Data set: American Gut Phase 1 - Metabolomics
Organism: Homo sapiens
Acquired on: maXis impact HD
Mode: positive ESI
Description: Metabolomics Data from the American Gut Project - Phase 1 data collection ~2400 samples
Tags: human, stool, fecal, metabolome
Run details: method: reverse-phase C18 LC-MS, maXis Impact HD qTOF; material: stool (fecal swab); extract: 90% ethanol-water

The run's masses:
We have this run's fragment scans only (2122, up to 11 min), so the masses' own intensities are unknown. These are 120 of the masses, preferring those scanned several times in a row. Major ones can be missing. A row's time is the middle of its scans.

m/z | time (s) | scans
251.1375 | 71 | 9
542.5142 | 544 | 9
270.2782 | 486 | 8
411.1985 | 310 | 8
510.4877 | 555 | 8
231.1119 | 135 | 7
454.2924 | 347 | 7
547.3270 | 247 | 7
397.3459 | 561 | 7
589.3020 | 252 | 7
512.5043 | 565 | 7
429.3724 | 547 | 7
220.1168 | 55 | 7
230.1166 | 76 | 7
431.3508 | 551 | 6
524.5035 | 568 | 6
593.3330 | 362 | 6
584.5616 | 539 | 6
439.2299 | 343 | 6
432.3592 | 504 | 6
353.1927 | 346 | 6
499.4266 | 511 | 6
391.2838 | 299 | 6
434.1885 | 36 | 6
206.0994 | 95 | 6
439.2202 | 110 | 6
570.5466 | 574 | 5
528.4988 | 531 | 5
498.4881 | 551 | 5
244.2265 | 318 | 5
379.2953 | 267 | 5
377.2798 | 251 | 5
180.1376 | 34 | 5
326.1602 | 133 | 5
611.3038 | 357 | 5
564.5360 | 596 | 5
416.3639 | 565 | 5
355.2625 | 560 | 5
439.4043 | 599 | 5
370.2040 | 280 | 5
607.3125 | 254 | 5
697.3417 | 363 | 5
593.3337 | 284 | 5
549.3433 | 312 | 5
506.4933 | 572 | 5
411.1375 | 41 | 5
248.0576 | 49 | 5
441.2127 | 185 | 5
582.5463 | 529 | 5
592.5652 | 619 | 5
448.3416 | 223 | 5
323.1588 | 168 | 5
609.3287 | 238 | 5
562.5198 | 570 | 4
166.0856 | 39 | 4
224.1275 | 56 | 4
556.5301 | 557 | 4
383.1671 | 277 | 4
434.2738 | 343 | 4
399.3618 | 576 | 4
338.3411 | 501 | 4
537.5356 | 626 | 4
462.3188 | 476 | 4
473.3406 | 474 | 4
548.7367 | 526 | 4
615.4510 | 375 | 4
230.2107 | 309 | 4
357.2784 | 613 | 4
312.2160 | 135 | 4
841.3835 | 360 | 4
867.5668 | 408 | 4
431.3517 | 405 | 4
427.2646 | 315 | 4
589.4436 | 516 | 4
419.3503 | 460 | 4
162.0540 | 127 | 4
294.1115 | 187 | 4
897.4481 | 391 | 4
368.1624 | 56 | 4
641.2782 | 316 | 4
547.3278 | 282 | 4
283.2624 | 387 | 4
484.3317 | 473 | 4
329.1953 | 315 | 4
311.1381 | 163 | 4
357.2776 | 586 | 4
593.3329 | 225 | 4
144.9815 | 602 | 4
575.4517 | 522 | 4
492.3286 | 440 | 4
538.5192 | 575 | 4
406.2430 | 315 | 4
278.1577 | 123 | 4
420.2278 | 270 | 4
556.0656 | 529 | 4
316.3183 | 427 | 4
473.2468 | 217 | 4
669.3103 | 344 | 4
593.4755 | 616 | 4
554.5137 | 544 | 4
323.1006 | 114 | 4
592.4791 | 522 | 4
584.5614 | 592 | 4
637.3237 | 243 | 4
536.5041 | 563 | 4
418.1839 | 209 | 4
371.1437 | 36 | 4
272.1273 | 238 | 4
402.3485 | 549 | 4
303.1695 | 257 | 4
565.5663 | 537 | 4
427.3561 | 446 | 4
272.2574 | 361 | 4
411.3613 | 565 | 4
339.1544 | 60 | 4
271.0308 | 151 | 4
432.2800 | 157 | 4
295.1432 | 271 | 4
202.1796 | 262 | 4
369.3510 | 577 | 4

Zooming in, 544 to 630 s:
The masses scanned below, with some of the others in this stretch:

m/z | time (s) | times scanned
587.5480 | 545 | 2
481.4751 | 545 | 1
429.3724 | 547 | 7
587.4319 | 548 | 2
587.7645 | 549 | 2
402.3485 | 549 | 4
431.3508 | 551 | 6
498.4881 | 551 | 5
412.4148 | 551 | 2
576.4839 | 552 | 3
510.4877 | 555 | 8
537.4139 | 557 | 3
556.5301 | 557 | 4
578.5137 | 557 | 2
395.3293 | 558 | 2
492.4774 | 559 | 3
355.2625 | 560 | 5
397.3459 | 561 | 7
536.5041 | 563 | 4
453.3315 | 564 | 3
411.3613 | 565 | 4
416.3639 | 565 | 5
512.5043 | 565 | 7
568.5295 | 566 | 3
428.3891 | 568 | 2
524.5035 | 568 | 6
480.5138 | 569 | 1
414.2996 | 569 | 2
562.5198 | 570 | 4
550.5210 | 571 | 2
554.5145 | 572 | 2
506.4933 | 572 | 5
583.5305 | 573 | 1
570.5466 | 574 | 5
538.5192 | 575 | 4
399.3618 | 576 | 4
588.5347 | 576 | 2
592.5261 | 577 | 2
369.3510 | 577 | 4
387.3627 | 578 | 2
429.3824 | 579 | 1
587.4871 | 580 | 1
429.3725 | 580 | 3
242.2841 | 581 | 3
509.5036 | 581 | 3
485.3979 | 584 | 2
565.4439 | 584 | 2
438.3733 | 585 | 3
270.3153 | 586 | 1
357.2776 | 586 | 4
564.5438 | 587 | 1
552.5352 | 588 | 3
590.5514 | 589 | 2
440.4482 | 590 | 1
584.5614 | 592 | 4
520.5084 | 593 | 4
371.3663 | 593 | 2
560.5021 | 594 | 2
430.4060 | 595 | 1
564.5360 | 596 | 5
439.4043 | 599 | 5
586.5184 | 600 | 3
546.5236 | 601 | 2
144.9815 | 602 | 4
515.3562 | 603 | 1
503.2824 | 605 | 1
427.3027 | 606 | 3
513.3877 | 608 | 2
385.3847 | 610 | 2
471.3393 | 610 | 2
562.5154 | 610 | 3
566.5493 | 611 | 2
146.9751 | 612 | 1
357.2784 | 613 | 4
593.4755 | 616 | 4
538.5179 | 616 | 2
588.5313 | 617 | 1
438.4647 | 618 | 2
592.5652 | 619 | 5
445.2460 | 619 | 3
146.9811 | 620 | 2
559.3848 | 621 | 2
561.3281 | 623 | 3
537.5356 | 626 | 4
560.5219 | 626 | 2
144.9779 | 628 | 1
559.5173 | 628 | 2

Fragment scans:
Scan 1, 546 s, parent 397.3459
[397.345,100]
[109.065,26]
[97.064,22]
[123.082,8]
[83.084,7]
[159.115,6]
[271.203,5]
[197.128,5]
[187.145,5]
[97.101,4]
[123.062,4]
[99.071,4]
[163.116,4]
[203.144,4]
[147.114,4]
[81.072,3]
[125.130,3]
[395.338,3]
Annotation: Composition C28H45O+; not identified further. Confidence 0.93.
Annotated peaks: 83.084 = C6H11+; 97.064 = C6H9O+; 97.101 = C7H13+; 109.065 = C7H9O+; 159.115 = C12H15+; 271.203 = C19H27O+
Possible structures for C28H44O [M+H]+ (probability): CC(C)C(C)C=CC(C)C1CCC2C3CCC4=CC(=O)CCC4(C)C3CCC12C: 0.09; C=C(C)C(C)CCC(C)C1CCC2C3CCC4=CC(=O)CCC4(C)C3CCC12C: 0.07; CC(C)=C(C)CCC(C)C1CCC2C3CCC4=CC(=O)CCC4(C)C3CCC12C: 0.07; C=CC(C)CCCC(C)C1CCC2C3CCC4=CC(=O)CCC4(C)C3CCC12C: 0.07; CCC(C=CCC1CCC2C3CCC4=CC(=O)CCC4(C)C3CCC12C)C(C)C: 0.04; something else: 0.66

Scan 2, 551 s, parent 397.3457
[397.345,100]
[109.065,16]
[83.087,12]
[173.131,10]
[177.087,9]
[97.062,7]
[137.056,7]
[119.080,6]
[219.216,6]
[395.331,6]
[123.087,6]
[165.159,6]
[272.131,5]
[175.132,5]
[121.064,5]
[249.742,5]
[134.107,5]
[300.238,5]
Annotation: Tentative composition C28H45O+.

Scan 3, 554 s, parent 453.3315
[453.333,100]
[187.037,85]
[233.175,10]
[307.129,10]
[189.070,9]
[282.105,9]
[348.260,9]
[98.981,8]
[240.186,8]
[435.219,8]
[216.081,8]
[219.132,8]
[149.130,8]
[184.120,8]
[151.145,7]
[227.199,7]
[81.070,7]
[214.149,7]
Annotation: Tentative composition C28H46NaO3+. This ion alone may not settle the call. Confidence 0.75.
Annotated peaks: 81.070 = C6H9+; 227.199 = C14H27O2+; 453.333 = C28H46NaO3+ precursor

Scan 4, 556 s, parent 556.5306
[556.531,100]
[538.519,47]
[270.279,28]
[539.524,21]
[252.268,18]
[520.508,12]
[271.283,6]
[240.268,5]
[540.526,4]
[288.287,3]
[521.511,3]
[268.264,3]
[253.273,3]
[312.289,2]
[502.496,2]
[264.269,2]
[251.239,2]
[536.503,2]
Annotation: C34H70NO4+; most likely C34H69NO4 as [M+H]+. No structure assigned. Confidence 0.99. Likely class: Sphingolipids.
Annotated peaks: 240.268 = C16H34N+; 252.268 = C17H34N+; 268.264 = C17H34NO+; 270.279 = C17H36NO+; 288.287 = C17H38NO2+; 520.508 = C34H66NO2+ (2 H2O lost); 538.519 = C34H68NO3+ (H2O lost); 556.531 = C34H70NO4+ precursor

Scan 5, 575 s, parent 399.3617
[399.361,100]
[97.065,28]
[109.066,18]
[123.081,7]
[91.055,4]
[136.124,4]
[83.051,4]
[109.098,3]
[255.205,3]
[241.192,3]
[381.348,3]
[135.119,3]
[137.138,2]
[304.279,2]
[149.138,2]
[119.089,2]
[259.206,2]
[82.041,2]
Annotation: Composition C28H47O+; not identified further. Confidence 0.99. Likely class: Steroids and steroid derivatives.
Annotated peaks: 91.055 = C7H7+; 97.065 = C6H9O+; 109.066 = C7H9O+; 123.081 = C8H11O+; 259.206 = C18H27O+; 381.348 = C28H45+ (H2O lost); 399.361 = C28H47O+ precursor
Possible structures for C28H46O [M+H]+ (probability): CCC(C)CCCC(C)C1CCC2C3CCC4=CC(=O)CCC4(C)C3CCC12C: 0.19; campest-4-en-3-one, CC(C)C(C)CCC(C)C1CCC2C3CCC4=CC(=O)CCC4(C)C3CCC12C: 0.13; CC(C)CCCC(C)C1CCC2C3C(C)CC4=CC(=O)CCC4(C)C3CCC12C: 0.08; CCC(CCCC(C)C)C1CCC2C3CCC4=CC(=O)CCC4(C)C3CCC12C: 0.06; CCC(CCCC1CCC2C3CCC4=CC(=O)CCC4(C)C3CCC12C)C(C)C: 0.05; something else: 0.49

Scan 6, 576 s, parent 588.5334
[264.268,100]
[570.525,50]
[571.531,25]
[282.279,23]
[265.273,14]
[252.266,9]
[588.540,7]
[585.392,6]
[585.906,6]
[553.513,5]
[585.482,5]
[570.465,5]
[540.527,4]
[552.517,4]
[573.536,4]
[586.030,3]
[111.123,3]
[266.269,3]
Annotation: C38H70NO3+; most likely C38H69NO3 as [M+H]+. No structure assigned. Confidence 0.96.
Annotated peaks: 252.266 = C17H34N+; 264.268 = C18H34N+; 282.279 = C18H36NO+; 552.517 = C38H66NO+ (2 H2O lost); 570.525 = C38H68NO2+ (H2O lost); 588.540 = C38H70NO3+ precursor

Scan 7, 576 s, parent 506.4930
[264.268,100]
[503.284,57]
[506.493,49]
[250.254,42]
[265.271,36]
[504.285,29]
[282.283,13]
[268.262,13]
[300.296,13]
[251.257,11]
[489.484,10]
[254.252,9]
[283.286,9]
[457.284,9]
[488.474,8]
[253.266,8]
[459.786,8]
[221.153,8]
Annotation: [M+H-H2O]+ of Cer 33:1;O2, C33H65NO3 (rule-based lipid annotation).
Annotated peaks: 221.153 = C14H21O2+; 250.254 = C17H32N+; 264.268 = C18H34N+; 268.262 = C17H34NO+; 506.493 = C33H64NO2+ precursor

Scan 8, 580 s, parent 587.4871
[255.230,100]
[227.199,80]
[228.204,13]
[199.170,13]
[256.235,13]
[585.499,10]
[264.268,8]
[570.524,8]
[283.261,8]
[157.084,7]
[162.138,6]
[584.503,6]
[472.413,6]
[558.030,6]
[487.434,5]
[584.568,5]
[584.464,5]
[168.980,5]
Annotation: Tentative composition C34H67O7+. This scan alone may not settle the call. Confidence 0.80.
Annotated peaks: 199.170 = C12H23O2+; 227.199 = C14H27O2+; 255.230 = C16H31O2+; 283.261 = C18H35O2+; 487.434 = C29H59O5+

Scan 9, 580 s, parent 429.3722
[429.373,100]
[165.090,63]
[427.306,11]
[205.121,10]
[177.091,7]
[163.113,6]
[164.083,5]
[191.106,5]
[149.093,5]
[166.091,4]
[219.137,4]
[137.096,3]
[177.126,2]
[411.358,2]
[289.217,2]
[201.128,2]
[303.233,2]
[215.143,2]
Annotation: C29H49O2+; most likely C29H48O2 as [M+H]+. No structure assigned. Confidence 0.72. Likely class: Prenol lipids.
Annotated peaks: 137.096 = C9H13O+; 165.090 = C10H13O2+; 177.091 = C11H13O2+; 191.106 = C12H15O2+; 205.121 = C13H17O2+; 219.137 = C14H19O2+; 429.373 = C29H49O2+ precursor

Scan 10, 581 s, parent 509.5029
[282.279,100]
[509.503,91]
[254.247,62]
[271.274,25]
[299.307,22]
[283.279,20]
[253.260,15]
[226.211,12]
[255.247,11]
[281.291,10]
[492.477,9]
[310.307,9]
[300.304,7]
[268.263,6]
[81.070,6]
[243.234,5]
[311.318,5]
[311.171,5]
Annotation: Likely N-[2-(tetradecanoylamino)ethyl]hexadecanamide, CCCCCCCCCCCCCCCC(=O)NCCNC(=O)CCCCCCCCCCCCC or a close isomer (C32H64N2O2, [M+H]+). Confidence 0.75. Likely class: Fatty Acyls.
Annotated peaks: 81.070 = C6H9+; 254.247 = C16H32NO+; 268.263 = C17H34NO+; 271.274 = C16H35N2O+; 282.279 = C18H36NO+; 299.307 = C18H39N2O+; 310.307 = C20H40NO+; 492.477 = C32H62NO2+ (NH3 lost); 509.503 = C32H65N2O2+ precursor

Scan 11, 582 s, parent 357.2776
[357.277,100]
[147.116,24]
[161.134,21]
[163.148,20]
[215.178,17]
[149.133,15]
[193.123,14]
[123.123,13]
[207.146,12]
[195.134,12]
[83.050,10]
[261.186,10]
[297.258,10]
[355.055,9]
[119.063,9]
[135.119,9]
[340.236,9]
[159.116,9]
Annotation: Composition C24H37O2+; not identified further.

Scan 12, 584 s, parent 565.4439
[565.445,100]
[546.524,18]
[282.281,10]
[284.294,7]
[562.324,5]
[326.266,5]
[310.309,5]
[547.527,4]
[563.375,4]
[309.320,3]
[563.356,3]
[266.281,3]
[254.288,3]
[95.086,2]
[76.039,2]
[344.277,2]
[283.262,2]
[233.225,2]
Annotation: Tentative composition C32H62NaO6+. This ion alone may not settle the call.

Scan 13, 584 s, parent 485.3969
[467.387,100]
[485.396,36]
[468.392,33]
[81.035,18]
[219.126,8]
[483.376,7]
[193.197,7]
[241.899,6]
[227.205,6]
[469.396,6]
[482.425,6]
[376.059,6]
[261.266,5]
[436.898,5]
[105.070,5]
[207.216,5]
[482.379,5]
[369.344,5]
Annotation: C32H53O3+; most likely C32H52O3 as [M+H]+. No structure assigned. This scan alone may not settle the call. Confidence 0.76.
Annotated peaks: 105.070 = C8H9+; 467.387 = C32H51O2+ (H2O lost); 485.396 = C32H53O3+ precursor

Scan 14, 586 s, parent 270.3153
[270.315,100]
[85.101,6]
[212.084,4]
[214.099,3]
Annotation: Composition C18H40N+; not identified further.

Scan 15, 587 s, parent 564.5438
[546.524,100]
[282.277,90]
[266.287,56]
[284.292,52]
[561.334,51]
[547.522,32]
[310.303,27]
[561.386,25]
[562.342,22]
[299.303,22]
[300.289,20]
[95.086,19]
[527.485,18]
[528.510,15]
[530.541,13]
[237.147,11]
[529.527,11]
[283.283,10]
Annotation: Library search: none. No formula scored well. Low-mass fragments fit 95.086 C7H11+.

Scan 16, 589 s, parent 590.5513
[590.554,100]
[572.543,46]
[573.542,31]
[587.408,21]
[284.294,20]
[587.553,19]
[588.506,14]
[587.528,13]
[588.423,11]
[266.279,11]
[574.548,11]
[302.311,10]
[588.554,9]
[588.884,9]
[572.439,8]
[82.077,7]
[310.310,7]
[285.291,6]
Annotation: Likely the lipid Cer 38:3;O2 (C38H71NO3, [M+H]+).

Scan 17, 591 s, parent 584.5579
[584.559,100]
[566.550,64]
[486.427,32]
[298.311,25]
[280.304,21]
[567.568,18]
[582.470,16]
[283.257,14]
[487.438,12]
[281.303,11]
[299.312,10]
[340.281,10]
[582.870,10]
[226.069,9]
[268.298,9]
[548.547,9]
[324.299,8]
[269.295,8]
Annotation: A weak lead: Cer 36:0;O3, C36H73NO4, [M+H]+.

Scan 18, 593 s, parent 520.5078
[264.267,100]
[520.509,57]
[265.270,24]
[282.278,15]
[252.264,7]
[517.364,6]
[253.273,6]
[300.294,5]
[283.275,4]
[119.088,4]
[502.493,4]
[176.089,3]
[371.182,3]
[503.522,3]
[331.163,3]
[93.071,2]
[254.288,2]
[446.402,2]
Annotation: Cer 18:1;O2/16:0, C34H67NO3, [M+H-H2O]+; ceramide by its class-specific fragments.
Annotated peaks: 264.267 = C18H34N+; 282.278 = C18H36NO+; 520.509 = C34H66NO2+ precursor

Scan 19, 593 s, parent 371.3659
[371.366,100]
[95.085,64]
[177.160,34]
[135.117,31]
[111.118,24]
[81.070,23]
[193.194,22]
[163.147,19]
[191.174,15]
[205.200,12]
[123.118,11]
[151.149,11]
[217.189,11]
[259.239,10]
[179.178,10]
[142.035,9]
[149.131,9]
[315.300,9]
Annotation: Composition C27H47+; not identified further. This scan alone may not settle the call. Confidence 0.95.
Annotated peaks: 81.070 = C6H9+; 95.085 = C7H11+; 123.118 = C9H15+; 135.117 = C10H15+; 149.131 = C11H17+; 151.149 = C11H19+; 163.147 = C12H19+; 179.178 = C13H23+; 193.194 = C14H25+; 259.239 = C19H31+; 371.366 = C27H47+ precursor

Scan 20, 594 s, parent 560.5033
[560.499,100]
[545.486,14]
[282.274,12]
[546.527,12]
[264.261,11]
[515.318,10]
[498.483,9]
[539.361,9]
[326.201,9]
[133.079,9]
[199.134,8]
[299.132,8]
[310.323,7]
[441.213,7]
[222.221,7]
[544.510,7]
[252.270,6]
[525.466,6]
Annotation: Tentative composition C36H66NO3+.

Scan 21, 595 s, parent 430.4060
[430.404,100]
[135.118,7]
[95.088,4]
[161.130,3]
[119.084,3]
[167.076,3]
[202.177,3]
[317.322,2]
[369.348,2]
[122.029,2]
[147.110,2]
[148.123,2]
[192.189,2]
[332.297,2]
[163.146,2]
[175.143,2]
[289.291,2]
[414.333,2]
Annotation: Tentative composition C29H52NO+. This scan alone may not settle the call.

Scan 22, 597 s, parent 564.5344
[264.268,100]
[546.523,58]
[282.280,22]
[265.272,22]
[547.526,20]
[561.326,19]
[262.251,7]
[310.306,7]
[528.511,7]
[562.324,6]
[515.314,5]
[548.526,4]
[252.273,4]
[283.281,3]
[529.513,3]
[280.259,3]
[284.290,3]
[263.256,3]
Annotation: Cer 18:1;O2/18:1, C36H69NO3, [M+H]+; ceramide by its class-specific fragments. Double-bond positions are not determined.
Annotated peaks: 262.251 = C18H32N+; 264.268 = C18H34N+; 282.280 = C18H36NO+; 528.511 = C36H66NO+ (2 H2O lost); 546.523 = C36H68NO2+ (H2O lost)

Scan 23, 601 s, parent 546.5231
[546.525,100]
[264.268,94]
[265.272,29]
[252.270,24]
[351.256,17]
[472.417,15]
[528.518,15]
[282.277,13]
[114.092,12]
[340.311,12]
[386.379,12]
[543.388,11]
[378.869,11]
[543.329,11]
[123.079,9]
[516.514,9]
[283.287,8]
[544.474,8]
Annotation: Appears at about the same time as scan 22, and the two masses fit one molecule, C36H69NO3, as [M+H]+ there and [M+H-H2O]+ here. So this ion is probably C36H68NO2+.

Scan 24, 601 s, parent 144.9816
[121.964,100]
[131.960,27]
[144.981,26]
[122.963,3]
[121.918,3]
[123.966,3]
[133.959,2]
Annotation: Reads as inorganic or metal-containing ion. Confidence 0.80.

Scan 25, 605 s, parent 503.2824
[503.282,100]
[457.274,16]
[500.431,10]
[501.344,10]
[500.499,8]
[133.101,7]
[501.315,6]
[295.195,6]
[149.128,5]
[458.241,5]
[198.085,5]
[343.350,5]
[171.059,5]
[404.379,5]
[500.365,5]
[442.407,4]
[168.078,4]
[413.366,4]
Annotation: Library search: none. No formula scored well. Mass differences fit CH2O2 to 457.274. Low-mass fragments fit 133.101 C10H13+.

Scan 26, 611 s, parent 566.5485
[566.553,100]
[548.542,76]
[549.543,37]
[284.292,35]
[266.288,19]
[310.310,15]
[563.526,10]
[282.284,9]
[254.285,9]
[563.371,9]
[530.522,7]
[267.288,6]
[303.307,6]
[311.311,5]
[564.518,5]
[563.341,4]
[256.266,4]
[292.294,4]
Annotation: C36H72NO3+; most likely C36H71NO3 as [M+H]+. No structure assigned. This scan alone may not settle the call. Confidence 0.92.
Annotated peaks: 254.285 = C17H36N+; 284.292 = C18H38NO+; 310.310 = C20H40NO+; 548.542 = C36H70NO2+ (H2O lost); 566.553 = C36H72NO3+ precursor

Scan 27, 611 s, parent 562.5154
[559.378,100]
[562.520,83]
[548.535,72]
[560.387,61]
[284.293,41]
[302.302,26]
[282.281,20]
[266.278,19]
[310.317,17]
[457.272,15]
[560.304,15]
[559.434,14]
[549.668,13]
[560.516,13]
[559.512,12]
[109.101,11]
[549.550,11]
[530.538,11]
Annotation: Tentative composition C36H68NO3+. This scan alone may not settle the call.

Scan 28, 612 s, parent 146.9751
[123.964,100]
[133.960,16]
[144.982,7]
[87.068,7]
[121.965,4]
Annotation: Reads as inorganic or metal-containing ion. Confidence 0.80.

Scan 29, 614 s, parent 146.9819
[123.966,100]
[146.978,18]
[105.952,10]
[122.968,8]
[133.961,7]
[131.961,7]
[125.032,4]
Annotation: Reads as inorganic or metal-containing ion. Confidence 0.80.

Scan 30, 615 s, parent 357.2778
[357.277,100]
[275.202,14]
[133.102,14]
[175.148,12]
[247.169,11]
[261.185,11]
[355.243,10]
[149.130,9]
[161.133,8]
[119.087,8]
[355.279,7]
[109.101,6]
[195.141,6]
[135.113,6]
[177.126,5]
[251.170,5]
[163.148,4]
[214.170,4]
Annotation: Composition C24H37O2+; not identified further.

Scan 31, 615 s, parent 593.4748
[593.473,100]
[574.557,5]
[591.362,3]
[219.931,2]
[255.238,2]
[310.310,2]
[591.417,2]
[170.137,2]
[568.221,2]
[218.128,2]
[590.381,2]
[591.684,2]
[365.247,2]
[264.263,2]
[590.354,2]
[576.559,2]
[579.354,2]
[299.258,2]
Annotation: Tentative composition C36H65O6+. This scan alone may not settle the call.

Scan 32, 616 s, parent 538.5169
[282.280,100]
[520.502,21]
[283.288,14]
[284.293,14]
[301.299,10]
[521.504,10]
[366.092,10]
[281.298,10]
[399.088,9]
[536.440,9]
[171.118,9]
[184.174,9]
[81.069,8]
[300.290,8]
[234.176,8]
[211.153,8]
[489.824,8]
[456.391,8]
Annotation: Composition C34H68NO3+; not identified further. Confidence 0.98.
Annotated peaks: 81.069 = C6H9+; 282.280 = C18H36NO+; 284.293 = C18H38NO+; 300.290 = C18H38NO2+

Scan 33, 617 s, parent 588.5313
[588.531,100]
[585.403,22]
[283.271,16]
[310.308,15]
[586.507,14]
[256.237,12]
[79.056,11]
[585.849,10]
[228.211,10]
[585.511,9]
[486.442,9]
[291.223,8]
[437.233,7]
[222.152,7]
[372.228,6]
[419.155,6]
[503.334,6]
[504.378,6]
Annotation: Composition C36H71NNaO3+; not identified further. This ion alone may not settle the call.

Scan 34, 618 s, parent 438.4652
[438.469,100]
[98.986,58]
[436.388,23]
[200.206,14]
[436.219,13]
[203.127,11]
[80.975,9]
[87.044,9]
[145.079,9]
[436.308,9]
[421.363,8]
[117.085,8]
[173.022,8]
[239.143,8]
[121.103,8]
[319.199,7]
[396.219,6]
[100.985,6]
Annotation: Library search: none. No formula scored well. Low-mass fragments fit 87.044 C4H7O2+.

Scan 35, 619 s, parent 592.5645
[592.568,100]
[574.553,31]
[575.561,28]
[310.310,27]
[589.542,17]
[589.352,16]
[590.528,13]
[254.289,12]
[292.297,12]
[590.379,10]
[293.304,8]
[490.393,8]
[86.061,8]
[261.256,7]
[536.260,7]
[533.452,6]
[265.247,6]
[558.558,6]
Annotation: C38H74NO3+; most likely C38H73NO3 as [M+H]+. No structure assigned.

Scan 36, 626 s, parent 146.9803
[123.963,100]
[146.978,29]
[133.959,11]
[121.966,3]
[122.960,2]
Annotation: Reads as inorganic or metal-containing ion. Confidence 0.80.

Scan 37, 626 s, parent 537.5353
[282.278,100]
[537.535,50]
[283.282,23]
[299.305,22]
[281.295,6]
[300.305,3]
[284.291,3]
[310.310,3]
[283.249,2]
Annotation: [M+H]+ of C34H68N2O2; a weak lead is N-[2-(hexadecanoylamino)ethyl]hexadecanamide, CCCCCCCCCCCCCCCC(=O)NCCNC(=O)CCCCCCCCCCCCCCC or something close to it. Confidence 0.67. Likely class: Fatty Acyls.
Annotated peaks: 281.295 = C18H37N2+; 282.278 = C18H36NO+; 299.305 = C18H39N2O+; 537.535 = C34H69N2O2+ precursor

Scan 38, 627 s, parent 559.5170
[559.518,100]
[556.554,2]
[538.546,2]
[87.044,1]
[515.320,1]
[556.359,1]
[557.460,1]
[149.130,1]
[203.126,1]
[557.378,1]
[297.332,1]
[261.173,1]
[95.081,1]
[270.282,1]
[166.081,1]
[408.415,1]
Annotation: Appears at about the same time as scan 37, and together they fit one molecule, C34H68N2O2, as [M+H]+ there and [M+Na]+ here. The ion is then C34H68N2NaO2+.

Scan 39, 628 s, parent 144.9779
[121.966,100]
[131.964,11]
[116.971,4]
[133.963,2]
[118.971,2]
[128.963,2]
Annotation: Reads as inorganic or metal-containing ion. This scan alone may not settle the call. Confidence 0.55.

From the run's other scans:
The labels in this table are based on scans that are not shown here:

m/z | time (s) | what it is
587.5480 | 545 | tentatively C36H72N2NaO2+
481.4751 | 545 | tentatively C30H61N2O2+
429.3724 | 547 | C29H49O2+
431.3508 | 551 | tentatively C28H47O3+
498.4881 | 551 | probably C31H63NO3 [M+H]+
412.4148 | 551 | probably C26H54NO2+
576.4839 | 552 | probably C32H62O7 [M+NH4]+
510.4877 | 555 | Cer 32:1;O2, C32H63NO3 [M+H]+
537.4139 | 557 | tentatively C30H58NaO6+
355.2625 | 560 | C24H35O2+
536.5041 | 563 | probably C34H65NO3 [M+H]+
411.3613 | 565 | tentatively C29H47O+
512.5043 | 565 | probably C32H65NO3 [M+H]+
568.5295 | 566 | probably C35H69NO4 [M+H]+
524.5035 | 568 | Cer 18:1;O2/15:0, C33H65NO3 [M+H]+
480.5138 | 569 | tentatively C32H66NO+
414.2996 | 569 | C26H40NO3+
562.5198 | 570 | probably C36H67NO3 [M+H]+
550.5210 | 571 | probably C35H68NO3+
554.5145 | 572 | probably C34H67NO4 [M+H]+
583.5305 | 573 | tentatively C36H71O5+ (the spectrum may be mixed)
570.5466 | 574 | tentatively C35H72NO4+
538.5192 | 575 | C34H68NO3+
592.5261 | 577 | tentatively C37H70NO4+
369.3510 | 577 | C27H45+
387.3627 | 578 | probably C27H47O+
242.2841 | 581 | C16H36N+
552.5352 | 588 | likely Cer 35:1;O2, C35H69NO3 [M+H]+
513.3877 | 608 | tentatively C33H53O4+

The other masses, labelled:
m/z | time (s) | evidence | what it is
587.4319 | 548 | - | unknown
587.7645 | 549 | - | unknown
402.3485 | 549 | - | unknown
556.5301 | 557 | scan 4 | probably C34H69NO4 [M+H]+
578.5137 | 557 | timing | probably [M+Na]+ of the molecule that gives 556.5301 (C34H69NO4)
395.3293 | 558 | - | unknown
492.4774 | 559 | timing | probably [M+H-H2O]+ of the molecule that gives 510.4877 (Cer 32:1;O2)
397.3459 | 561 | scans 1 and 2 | C28H45O+
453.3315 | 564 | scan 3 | tentatively C28H46NaO3+
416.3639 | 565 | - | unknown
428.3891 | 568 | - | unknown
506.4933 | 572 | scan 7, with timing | probably [M+H-H2O]+ of the molecule that gives 524.5035 (Cer 18:1;O2/15:0)
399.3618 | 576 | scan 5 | C28H47O+
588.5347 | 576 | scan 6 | probably C38H69NO3 [M+H]+
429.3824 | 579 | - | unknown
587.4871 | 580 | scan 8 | tentatively C34H67O7+
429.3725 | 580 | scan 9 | probably C29H48O2 [M+H]+
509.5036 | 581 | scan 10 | likely N-[2-(tetradecanoylamino)ethyl]hexadecanamide or an isomer, C32H64N2O2 [M+H]+, usually a lab contaminant
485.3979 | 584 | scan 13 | probably C32H52O3 [M+H]+
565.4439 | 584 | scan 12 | tentatively C32H62NaO6+
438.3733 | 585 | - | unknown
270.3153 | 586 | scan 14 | probably C18H40N+
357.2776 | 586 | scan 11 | probably C24H37O2+
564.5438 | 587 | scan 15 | unknown
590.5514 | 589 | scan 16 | likely Cer 38:3;O2, C38H71NO3 [M+H]+
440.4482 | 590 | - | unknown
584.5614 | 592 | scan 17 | tentatively Cer 36:0;O3, C36H73NO4 [M+H]+
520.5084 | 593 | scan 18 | Cer 18:1;O2/16:0, C34H67NO3 [M+H-H2O]+
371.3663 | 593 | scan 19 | probably C27H47+
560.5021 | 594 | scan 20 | tentatively C36H66NO3+
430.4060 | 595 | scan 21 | tentatively C29H52NO+
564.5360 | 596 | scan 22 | Cer 18:1;O2/18:1, C36H69NO3 [M+H]+
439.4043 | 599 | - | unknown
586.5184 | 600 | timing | probably [M+Na]+ of the molecule that gives 564.5360 (Cer 18:1;O2/18:1)
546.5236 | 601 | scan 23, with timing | probably [M+H-H2O]+ of the molecule that gives 564.5360 (Cer 18:1;O2/18:1)
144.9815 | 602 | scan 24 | probably an inorganic or metal-containing ion
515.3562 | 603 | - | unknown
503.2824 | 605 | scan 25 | unknown
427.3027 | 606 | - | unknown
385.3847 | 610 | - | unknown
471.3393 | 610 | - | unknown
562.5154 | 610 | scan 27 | tentatively C36H68NO3+
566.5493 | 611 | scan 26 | probably C36H71NO3 [M+H]+
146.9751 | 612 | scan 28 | probably an inorganic or metal-containing ion
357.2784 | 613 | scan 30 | probably C24H37O2+
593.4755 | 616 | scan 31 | tentatively C36H65O6+
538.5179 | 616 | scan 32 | C34H68NO3+
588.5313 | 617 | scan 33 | probably C36H71NNaO3+
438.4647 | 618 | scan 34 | unknown
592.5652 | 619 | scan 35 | probably C38H73NO3 [M+H]+
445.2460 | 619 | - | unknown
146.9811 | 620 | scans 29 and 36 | probably an inorganic or metal-containing ion
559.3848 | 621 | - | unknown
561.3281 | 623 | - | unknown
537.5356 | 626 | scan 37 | tentatively N-[2-(hexadecanoylamino)ethyl]hexadecanamide or an isomer, C34H68N2O2 [M+H]+, usually a lab contaminant
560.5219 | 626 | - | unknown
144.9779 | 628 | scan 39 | probably an inorganic or metal-containing ion
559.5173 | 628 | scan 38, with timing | probably [M+Na]+ of the molecule that gives 537.5356 (tentatively N-[2-(hexadecanoylamino)ethyl]hexadecanamide or an isomer), usually a lab contaminant

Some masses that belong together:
- At 555 s, 2 masses probably come from one molecule, Cer 32:1;O2 (C32H63NO3): 510.4877 [M+H]+ and 492.4774 [M+H-H2O]+.
- At 557 s, 2 masses probably come from one molecule, C34H69NO4: 556.5301 [M+H]+ and 578.5137 [M+Na]+.
- At 568 s, 2 masses probably come from one molecule, Cer 18:1;O2/15:0 (C33H65NO3): 524.5035 [M+H]+ and 506.4933 [M+H-H2O]+.
- At 596 s, 3 masses probably come from one molecule, Cer 18:1;O2/18:1 (C36H69NO3): 564.5360 [M+H]+, 586.5184 [M+Na]+ and 546.5236 [M+H-H2O]+.
- At 626 s, 2 masses probably come from one molecule, tentatively N-[2-(hexadecanoylamino)ethyl]hexadecanamide or an isomer (C34H68N2O2), usually a lab contaminant: 537.5356 [M+H]+ and 559.5173 [M+Na]+.